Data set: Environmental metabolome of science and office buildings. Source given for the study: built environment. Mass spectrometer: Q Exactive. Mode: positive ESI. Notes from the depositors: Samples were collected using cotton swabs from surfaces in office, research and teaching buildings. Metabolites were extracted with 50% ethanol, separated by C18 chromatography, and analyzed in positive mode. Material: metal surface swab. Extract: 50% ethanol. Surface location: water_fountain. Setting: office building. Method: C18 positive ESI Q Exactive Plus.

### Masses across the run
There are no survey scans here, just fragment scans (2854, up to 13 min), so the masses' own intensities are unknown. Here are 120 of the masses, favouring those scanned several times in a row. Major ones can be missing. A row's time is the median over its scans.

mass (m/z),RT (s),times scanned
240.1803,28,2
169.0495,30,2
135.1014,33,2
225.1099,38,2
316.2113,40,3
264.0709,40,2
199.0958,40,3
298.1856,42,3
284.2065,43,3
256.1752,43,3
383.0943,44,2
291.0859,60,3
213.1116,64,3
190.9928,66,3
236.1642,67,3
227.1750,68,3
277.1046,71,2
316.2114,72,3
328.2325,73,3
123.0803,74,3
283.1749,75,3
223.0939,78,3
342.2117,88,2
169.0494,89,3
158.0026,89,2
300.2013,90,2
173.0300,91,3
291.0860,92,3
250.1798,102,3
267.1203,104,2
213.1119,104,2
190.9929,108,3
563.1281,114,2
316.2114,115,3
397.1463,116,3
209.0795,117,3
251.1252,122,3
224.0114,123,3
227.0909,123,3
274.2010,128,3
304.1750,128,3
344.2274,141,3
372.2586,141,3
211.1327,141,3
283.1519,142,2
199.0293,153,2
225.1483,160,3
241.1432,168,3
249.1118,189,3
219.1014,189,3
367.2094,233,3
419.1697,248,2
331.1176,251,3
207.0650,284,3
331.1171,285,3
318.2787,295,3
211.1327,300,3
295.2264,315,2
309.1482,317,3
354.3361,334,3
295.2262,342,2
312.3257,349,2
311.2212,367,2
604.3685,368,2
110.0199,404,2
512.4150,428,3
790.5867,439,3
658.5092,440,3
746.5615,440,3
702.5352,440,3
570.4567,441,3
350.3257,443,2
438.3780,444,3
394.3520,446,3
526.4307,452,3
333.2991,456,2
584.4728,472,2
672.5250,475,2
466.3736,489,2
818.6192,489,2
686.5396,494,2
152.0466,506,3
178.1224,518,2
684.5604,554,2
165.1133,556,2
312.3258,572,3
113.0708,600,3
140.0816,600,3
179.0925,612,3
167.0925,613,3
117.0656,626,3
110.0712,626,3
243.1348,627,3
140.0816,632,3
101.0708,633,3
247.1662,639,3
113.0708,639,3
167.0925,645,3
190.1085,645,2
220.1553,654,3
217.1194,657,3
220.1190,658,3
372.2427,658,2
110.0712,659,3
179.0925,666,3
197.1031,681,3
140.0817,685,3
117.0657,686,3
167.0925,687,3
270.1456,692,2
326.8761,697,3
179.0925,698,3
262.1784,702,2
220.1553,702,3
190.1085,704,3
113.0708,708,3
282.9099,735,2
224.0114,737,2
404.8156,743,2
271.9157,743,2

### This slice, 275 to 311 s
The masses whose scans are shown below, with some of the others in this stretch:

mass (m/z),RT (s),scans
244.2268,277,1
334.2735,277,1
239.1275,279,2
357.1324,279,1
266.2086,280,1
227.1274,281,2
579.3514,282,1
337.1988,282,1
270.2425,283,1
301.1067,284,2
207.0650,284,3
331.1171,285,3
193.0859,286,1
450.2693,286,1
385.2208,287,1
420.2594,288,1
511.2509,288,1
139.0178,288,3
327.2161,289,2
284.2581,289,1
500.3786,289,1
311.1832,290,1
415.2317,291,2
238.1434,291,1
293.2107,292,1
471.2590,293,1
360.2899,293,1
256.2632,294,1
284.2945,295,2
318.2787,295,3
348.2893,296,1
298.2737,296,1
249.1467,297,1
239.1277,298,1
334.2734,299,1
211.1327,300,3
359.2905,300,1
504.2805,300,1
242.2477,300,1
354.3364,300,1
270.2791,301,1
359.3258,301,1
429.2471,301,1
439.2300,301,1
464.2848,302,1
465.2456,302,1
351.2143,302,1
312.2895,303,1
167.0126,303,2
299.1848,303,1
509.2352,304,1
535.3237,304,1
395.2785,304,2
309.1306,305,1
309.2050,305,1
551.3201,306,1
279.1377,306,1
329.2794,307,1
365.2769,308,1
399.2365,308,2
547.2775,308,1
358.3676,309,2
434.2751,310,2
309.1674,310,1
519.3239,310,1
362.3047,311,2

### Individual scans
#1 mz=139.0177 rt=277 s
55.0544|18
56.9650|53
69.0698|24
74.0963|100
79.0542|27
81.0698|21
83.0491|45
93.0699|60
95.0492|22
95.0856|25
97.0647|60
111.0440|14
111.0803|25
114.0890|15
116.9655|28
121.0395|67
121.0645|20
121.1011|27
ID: Small ions: 55.0544 C4H7+.

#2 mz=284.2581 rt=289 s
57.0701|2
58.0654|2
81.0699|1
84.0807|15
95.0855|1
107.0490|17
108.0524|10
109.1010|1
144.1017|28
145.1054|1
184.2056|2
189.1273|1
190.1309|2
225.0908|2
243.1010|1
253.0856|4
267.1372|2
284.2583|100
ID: Ion C17H34NO2+, likely [M]+ of C17H34NO2; structure open. Confidence 0.77.
Possible structures for C17H34NO2 [M]+ (probability): decyl 1,1-dimethylpyrrolidin-1-ium-2-carboxylate, CCCCCCCCCCOC(=O)C1CCC[N+]1(C)C 0.49; other 0.51
Annotated peaks: 57.0701 C4H9+; 58.0654 C3H8N+; 81.0699 C6H9+; 84.0807 C5H10N+; 95.0855 C7H11+ loss of C10H23NO2; 107.0490 C7H7O+; 109.1010 C8H13+ loss of C9H21NO2; 144.1017 C7H14NO2+ loss of C10H20; 184.2056 C12H26N+ loss of C5H8O2; 284.2583 C17H34NO2+ (precursor)

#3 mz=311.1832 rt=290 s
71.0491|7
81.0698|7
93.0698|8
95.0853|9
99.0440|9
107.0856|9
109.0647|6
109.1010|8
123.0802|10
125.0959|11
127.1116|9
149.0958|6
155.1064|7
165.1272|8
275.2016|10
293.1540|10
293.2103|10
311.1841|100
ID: Ion C15H28NaO5+, likely [M+Na]+ of C15H28O5; structure open. This ion alone may not settle the call. Confidence 0.91.
Annotated peaks: 71.0491 C4H7O+; 81.0698 C6H9+; 93.0698 C7H9+; 95.0853 C7H11+; 99.0440 C5H7O2+; 107.0856 C8H11+; 109.0647 C7H9O+; 109.1010 C8H13+; 123.0802 C8H11O+; 125.0959 C8H13O+ loss of C7H15NaO4; 127.1116 C8H15O+ loss of C7H13NaO4; 149.0958 C10H13O+; 155.1064 C9H15O2+ loss of C6H13NaO3; 165.1272 C11H17O+; 311.1841 C15H28NaO5+ (precursor)

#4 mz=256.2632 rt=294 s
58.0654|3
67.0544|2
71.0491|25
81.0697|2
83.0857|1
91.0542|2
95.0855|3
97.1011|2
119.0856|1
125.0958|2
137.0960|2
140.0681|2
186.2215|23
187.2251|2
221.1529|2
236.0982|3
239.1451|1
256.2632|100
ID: Composition C16H34NO+; not identified further. Confidence 0.97.
Annotated peaks: 58.0654 C3H8N+ loss of C13H26O; 67.0544 C5H7+; 71.0491 C4H7O+ loss of C12H27N; 81.0697 C6H9+; 83.0857 C6H11+ loss of C10H23NO; 95.0855 C7H11+; 97.1011 C7H13+ loss of C9H21NO; 125.0958 C8H13O+; 186.2215 C12H28N+ loss of C4H6O; 256.2632 C16H34NO+ (precursor)

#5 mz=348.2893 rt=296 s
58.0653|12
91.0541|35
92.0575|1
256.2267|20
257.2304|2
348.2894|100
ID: Composition C22H38NO2+; not identified further. Confidence 1.00.
Annotated peaks: 58.0653 C3H8N+; 91.0541 C7H7+; 256.2267 C15H30NO2+ loss of C7H8; 348.2894 C22H38NO2+ (precursor)

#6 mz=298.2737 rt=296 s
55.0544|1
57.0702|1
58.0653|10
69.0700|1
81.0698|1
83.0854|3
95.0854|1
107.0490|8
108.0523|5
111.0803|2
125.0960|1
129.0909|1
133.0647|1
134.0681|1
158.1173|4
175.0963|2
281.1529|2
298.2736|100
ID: Composition C18H36NO2+; not identified further. Confidence 0.99.
Annotated peaks: 55.0544 C4H7+; 57.0702 C4H9+; 58.0653 C3H8N+; 69.0700 C5H9+; 81.0698 C6H9+; 83.0854 C6H11+; 95.0854 C7H11+; 107.0490 C7H7O+; 111.0803 C7H11O+ loss of C11H25NO; 125.0960 C8H13O+ loss of C10H23NO; 129.0909 C7H13O2+ loss of C11H23N; 158.1173 C8H16NO2+ loss of C10H20; 298.2736 C18H36NO2+ (precursor)

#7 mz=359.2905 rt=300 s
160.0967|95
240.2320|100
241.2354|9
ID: Ion C19H39N2O4+, likely [M+H]+ of C19H38N2O4; structure open. A better scan would help confirm this. Confidence 0.77.
Annotated peaks: 160.0967 C7H14NO3+ loss of C12H25NO; 240.2320 C15H30NO+ loss of C4H9NO3

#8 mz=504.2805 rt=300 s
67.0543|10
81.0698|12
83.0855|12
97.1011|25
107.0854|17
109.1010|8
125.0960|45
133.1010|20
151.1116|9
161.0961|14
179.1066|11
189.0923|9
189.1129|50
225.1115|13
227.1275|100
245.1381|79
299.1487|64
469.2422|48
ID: Ion C24H42NO10+, likely [M+NH4]+ of C24H38O10; structure open. A better scan would help confirm this. Confidence 0.83.
Annotated peaks: 67.0543 C5H7+; 81.0698 C6H9+; 83.0855 C6H11+; 97.1011 C7H13+; 107.0854 C8H11+; 109.1010 C8H13+; 125.0960 C8H13O+; 133.1010 C10H13+; 151.1116 C10H15O+; 161.0961 C11H13O+; 179.1066 C11H15O2+; 225.1115 C12H17O4+; 227.1275 C12H19O4+; 245.1381 C12H21O5+; 299.1487 C15H23O6+; 469.2422 C24H37O9+ loss of H2O + NH3

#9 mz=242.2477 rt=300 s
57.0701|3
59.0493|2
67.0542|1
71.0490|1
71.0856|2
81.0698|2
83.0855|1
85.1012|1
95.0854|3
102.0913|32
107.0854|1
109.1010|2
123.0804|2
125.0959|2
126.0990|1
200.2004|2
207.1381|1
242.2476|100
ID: Ion C15H32NO+, likely [M+H]+ of C15H31NO; structure open. Confidence 0.80.
Annotated peaks: 57.0701 C4H9+ loss of C11H23NO; 59.0493 C3H7O+ loss of C12H25N; 67.0542 C5H7+; 71.0490 C4H7O+ loss of C11H25N; 71.0856 C5H11+ loss of C10H21NO; 81.0698 C6H9+; 83.0855 C6H11+ loss of C9H21NO; 85.1012 C6H13+ loss of C9H19NO; 95.0854 C7H11+; 102.0913 C5H12NO+ loss of C10H20; 107.0854 C8H11+; 109.1010 C8H13+; 125.0959 C8H13O+; 200.2004 C12H26NO+ loss of C3H6; 242.2476 C15H32NO+ (precursor)

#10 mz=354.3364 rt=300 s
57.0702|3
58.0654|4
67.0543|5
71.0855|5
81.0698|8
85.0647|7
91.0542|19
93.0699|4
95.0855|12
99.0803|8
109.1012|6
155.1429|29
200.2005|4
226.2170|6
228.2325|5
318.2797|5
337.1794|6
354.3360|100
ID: Ion formula probably C22H44NO2+. Confidence 0.56.
Annotated peaks: 57.0702 C4H9+; 58.0654 C3H8N+; 67.0543 C5H7+; 71.0855 C5H11+; 81.0698 C6H9+; 85.0647 C5H9O+; 91.0542 C7H7+; 93.0699 C7H9+; 95.0855 C7H11+; 99.0803 C6H11O+; 109.1012 C8H13+; 155.1429 C10H19O+ loss of C12H25NO; 200.2005 C12H26NO+ loss of C10H18O; 226.2170 C14H28NO+ loss of C8H16O; 228.2325 C14H30NO+ loss of C8H14O; 354.3360 C22H44NO2+ (precursor)

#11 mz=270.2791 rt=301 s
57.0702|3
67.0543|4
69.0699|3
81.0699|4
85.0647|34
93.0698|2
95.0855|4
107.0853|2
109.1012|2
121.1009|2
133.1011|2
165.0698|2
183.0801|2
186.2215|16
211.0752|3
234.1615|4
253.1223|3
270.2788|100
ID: Ion formula probably C17H36NO+. Confidence 0.82.
Annotated peaks: 57.0702 C4H9+; 67.0543 C5H7+; 69.0699 C5H9+; 81.0699 C6H9+; 85.0647 C5H9O+ loss of C12H27N; 93.0698 C7H9+; 95.0855 C7H11+; 107.0853 C8H11+; 109.1012 C8H13+; 121.1009 C9H13+; 186.2215 C12H28N+ loss of C5H8O; 270.2788 C17H36NO+ (precursor)

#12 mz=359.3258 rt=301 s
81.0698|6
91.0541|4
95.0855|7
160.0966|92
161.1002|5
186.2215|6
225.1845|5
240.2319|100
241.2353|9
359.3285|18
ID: [M]+ of C20H43N2O3; probably CCCCCCCCCCCC(=O)NCCC[N+](C)(C)CC(O)CO or a near isomer. Confidence 0.71. Likely class: Fatty Acyls.
Annotated peaks: 81.0698 C6H9+; 91.0541 C7H7+; 95.0855 C7H11+; 160.0966 C7H14NO3+ loss of C13H29N; 186.2215 C12H28N+ loss of C8H15NO3; 240.2319 C15H30NO+ loss of C5H13NO2; 359.3285 C20H43N2O3+ (precursor)

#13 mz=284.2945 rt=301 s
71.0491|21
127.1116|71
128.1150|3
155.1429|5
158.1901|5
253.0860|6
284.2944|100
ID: Ion formula probably C18H38NO+. Confidence 0.79.
Annotated peaks: 71.0491 C4H7O+; 127.1116 C8H15O+ loss of C10H23N; 155.1429 C10H19O+ loss of C8H19N; 158.1901 C10H24N+ loss of C8H14O; 284.2944 C18H38NO+ (precursor)

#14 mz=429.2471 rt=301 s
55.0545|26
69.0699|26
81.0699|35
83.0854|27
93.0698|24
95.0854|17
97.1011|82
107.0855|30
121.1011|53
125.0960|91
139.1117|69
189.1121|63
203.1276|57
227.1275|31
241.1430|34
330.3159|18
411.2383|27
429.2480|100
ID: Small ions: 139.1117 C9H15O+, 125.0960 C8H13O+, 121.1011 C9H13+, 107.0855 C8H11+, 97.1011 C7H13+, 95.0854 C7H11+, 93.0698 C7H9+, 83.0854 C6H11+, 81.0699 C6H9+, 69.0699 C5H9+, 55.0545 C4H7+.

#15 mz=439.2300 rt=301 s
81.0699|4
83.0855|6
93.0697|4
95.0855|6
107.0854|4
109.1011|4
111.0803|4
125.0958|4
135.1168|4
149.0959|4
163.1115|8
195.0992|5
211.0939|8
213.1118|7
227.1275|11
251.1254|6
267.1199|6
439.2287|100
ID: Ion C21H36NaO8+, likely [M+Na]+ of C21H36O8; structure open. A better scan would help confirm this. Confidence 0.90.
Annotated peaks: 81.0699 C6H9+; 83.0855 C6H11+; 93.0697 C7H9+; 95.0855 C7H11+; 107.0854 C8H11+; 109.1011 C8H13+; 111.0803 C7H11O+; 125.0958 C8H13O+; 135.1168 C10H15+; 149.0959 C10H13O+; 163.1115 C11H15O+; 195.0992 C9H16NaO3+; 211.0939 C9H16NaO4+; 213.1118 C11H17O4+; 227.1275 C12H19O4+; 251.1254 C12H20NaO4+ loss of C9H16O4; 267.1199 C12H20NaO5+ loss of C9H16O3; 439.2287 C21H36NaO8+ (precursor)

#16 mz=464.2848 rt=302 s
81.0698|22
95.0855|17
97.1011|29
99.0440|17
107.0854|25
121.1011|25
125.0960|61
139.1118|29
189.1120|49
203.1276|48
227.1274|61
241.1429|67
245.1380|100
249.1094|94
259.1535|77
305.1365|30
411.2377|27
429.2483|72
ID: Ion formula probably C22H42NO9+.
Annotated peaks: 81.0698 C6H9+; 95.0855 C7H11+; 97.1011 C7H13+; 99.0440 C5H7O2+; 107.0854 C8H11+; 121.1011 C9H13+; 125.0960 C8H13O+; 139.1118 C9H15O+; 189.1120 C9H17O4+; 203.1276 C10H19O4+; 227.1274 C12H19O4+; 241.1429 C13H21O4+; 245.1380 C12H21O5+; 259.1535 C13H23O5+; 411.2377 C22H35O7+ loss of 2 H2O + NH3; 429.2483 C22H37O8+ loss of H2O + NH3

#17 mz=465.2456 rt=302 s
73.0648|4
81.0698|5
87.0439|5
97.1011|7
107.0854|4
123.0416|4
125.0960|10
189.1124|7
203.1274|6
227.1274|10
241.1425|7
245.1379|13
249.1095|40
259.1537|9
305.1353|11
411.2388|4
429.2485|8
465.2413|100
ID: Small ions: 125.0960 C8H13O+, 107.0854 C8H11+, 97.1011 C7H13+, 87.0439 C4H7O2+, 81.0698 C6H9+, 73.0648 C4H9O+. Tentative formulas, best first: C23H38NaO8+ 0.14.

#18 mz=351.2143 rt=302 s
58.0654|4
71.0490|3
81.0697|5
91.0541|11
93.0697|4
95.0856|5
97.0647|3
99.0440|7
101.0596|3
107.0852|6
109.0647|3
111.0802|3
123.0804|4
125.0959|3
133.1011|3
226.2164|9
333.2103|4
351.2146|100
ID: Ion formula probably C20H31O5+. Confidence 0.70.
Annotated peaks: 71.0490 C4H7O+; 81.0697 C6H9+; 91.0541 C7H7+; 93.0697 C7H9+; 95.0856 C7H11+; 97.0647 C6H9O+; 99.0440 C5H7O2+; 101.0596 C5H9O2+; 107.0852 C8H11+; 109.0647 C7H9O+; 111.0802 C7H11O+; 123.0804 C8H11O+; 125.0959 C8H13O+; 133.1011 C10H13+; 351.2146 C20H31O5+ (precursor)

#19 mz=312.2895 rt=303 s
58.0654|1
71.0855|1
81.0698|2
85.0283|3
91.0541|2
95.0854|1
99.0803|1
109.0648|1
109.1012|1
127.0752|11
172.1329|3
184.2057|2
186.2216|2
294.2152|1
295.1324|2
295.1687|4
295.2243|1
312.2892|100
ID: Ion C19H38NO2+, likely [M]+ of C19H38NO2; structure open. Confidence 0.82.
Annotated peaks: 58.0654 C3H8N+; 71.0855 C5H11+; 81.0698 C6H9+; 85.0283 C4H5O2+; 91.0541 C7H7+; 95.0854 C7H11+; 99.0803 C6H11O+; 109.0648 C7H9O+; 109.1012 C8H13+; 127.0752 C7H11O2+ loss of C12H27N; 172.1329 C9H18NO2+ loss of C10H20; 184.2057 C12H26N+ loss of C7H12O2; 186.2216 C12H28N+ loss of C7H10O2; 312.2892 C19H38NO2+ (precursor)

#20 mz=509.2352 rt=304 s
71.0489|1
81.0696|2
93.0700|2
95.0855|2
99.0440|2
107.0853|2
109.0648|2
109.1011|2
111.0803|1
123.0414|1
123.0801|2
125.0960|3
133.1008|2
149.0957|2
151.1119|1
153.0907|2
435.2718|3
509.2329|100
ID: Elutes with scan 8, and the two masses fit one molecule, C24H38O10, as [M+NH4]+ there and [M+Na]+ here. That would make the ion C24H38NaO10+.
Annotated peaks: 71.0489 C4H7O+; 81.0696 C6H9+; 93.0700 C7H9+; 95.0855 C7H11+; 99.0440 C5H7O2+; 107.0853 C8H11+; 109.0648 C7H9O+; 109.1011 C8H13+; 111.0803 C7H11O+; 123.0414 C5H8NaO2+; 123.0801 C8H11O+; 125.0960 C8H13O+; 133.1008 C10H13+; 149.0957 C10H13O+; 151.1119 C10H15O+; 153.0907 C9H13O2+; 509.2329 C24H38NaO10+ (precursor)

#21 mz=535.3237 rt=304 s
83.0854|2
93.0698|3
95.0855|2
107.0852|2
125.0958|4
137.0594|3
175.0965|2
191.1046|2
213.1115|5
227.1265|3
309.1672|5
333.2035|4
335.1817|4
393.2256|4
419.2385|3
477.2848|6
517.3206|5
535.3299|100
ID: Small ions: 125.0958 C8H13O+, 107.0852 C8H11+, 95.0855 C7H11+, 93.0698 C7H9+, 83.0854 C6H11+.

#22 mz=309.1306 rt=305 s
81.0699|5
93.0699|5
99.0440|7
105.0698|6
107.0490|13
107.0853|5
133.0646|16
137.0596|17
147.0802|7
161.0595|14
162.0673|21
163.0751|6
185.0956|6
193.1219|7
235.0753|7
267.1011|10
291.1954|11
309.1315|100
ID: Ion formula probably C14H22NaO6+. This ion alone may not settle the call. Confidence 0.88.
Annotated peaks: 81.0699 C6H9+; 93.0699 C7H9+; 99.0440 C5H7O2+; 105.0698 C8H9+; 107.0490 C7H7O+; 107.0853 C8H11+; 133.0646 C9H9O+; 137.0596 C8H9O2+ loss of C6H13NaO4; 147.0802 C10H11O+; 161.0595 C10H9O2+; 162.0673 C10H10O2+•; 163.0751 C10H11O2+; 185.0956 C13H13O+; 193.1219 C12H17O2+ loss of C2H5NaO4; 309.1315 C14H22NaO6+ (precursor)

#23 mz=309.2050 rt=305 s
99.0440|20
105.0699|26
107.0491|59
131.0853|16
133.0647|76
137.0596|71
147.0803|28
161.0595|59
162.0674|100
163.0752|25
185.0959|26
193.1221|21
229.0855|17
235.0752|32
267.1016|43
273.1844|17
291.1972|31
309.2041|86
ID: Ion formula probably C18H29O4+. Confidence 0.79.
Annotated peaks: 99.0440 C5H7O2+; 105.0699 C8H9+; 107.0491 C7H7O+; 131.0853 C10H11+ loss of C8H18O4; 133.0647 C9H9O+ loss of C9H20O3; 137.0596 C8H9O2+ loss of C10H20O2; 147.0803 C10H11O+ loss of C8H18O3; 161.0595 C10H9O2+; 162.0674 C10H10O2+•; 163.0752 C10H11O2+ loss of C8H18O2; 193.1221 C12H17O2+ loss of C6H12O2; 273.1844 C18H25O2+ loss of 2 H2O; 309.2041 C18H29O4+ (precursor)

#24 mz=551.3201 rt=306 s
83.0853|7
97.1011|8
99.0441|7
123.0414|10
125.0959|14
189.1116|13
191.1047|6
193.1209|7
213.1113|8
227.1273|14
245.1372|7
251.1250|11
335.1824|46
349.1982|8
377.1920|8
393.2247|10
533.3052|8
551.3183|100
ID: Ion formula probably C28H48NaO9+. A better scan would help confirm this. Confidence 0.64.
Annotated peaks: 83.0853 C6H11+; 97.1011 C7H13+; 99.0441 C5H7O2+; 123.0414 C5H8NaO2+; 125.0959 C8H13O+; 189.1116 C9H17O4+; 191.1047 C10H16NaO2+; 213.1113 C11H17O4+; 227.1273 C12H19O4+; 245.1372 C12H21O5+; 251.1250 C12H20NaO4+; 335.1824 C17H28NaO5+; 349.1982 C18H30NaO5+; 377.1920 C19H30NaO6+ loss of C9H18O3; 393.2247 C20H34NaO6+ loss of C8H14O3; 551.3183 C28H48NaO9+ (precursor)

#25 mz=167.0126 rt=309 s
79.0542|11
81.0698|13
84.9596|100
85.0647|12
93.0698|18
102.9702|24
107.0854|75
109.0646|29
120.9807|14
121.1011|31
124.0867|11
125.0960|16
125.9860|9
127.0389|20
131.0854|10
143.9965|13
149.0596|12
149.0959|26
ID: Likely calcium adduct ion: CaC5H7N2O2+. Confidence 0.54.

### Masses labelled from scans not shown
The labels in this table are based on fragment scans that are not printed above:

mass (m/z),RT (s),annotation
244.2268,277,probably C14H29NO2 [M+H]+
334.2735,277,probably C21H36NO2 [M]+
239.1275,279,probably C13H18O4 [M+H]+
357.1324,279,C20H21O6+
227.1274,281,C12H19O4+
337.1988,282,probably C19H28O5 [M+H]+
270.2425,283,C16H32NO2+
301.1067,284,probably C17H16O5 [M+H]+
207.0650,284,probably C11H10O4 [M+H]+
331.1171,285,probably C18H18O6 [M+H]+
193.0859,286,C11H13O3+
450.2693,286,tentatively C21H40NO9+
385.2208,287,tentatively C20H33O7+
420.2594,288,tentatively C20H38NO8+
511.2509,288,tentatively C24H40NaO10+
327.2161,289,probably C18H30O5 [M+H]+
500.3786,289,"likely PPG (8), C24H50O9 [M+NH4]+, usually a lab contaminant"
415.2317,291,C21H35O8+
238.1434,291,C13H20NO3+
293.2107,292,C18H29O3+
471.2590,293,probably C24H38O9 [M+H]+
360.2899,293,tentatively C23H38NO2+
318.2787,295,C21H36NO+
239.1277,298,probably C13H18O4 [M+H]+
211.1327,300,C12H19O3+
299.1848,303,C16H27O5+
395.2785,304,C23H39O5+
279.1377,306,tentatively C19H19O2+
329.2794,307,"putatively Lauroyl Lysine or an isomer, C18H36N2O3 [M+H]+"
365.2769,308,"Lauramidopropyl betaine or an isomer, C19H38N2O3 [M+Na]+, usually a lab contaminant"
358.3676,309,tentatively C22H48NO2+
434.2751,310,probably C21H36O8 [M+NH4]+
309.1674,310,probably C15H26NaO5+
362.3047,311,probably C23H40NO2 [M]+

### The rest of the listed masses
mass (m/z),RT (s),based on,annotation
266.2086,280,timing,probably [M+Na]+ of the molecule that gives 244.2268 (C14H29NO2)
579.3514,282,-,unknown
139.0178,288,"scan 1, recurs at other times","unknown (perhaps background, or a peak's tail)"
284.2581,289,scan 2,probably C17H34NO2 [M]+
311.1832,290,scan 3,probably C15H28O5 [M+Na]+
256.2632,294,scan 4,C16H34NO+
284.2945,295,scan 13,tentatively C18H38NO+
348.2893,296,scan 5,C22H38NO2+
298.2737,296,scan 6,C18H36NO2+
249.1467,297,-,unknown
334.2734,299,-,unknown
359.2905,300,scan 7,probably C19H38N2O4 [M+H]+
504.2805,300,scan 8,probably C24H38O10 [M+NH4]+
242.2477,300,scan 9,probably C15H31NO [M+H]+
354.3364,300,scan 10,tentatively C22H44NO2+
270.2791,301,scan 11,tentatively C17H36NO+
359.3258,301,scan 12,"likely CCCCCCCCCCCC(=O)NCCC[N+](C)(C)CC(O)CO or an isomer, C20H43N2O3 [M]+, usually a lab contaminant"
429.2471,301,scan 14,unknown
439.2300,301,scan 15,probably C21H36O8 [M+Na]+
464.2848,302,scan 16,tentatively C22H42NO9+
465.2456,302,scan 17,unknown
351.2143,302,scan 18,tentatively C20H31O5+
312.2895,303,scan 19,probably C19H38NO2 [M]+
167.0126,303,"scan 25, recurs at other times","probably a calcium adduct ion (perhaps background, or a peak's tail)"
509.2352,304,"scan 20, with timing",probably [M+Na]+ of the molecule that gives 504.2805 (C24H38O10)
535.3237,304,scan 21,unknown
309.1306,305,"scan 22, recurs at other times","tentatively C14H22NaO6+ (perhaps background, or a peak's tail)"
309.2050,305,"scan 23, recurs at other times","tentatively C18H29O4+ (perhaps background, or a peak's tail)"
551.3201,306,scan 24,tentatively C28H48NaO9+
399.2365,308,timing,probably [M+H-H2O]+ of the molecule that gives 434.2751 (C21H36O8)
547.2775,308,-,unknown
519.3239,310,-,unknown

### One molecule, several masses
- At 277 s, 2 masses probably come from one molecule, C14H29NO2: 244.2268 [M+H]+ and 266.2086 [M+Na]+.
- At 300 s, 2 masses probably come from one molecule, C24H38O10: 504.2805 [M+NH4]+ and 509.2352 [M+Na]+.
- At 310 s, 2 masses probably come from one molecule, C21H36O8: 434.2751 [M+NH4]+ and 399.2365 [M+H-H2O]+.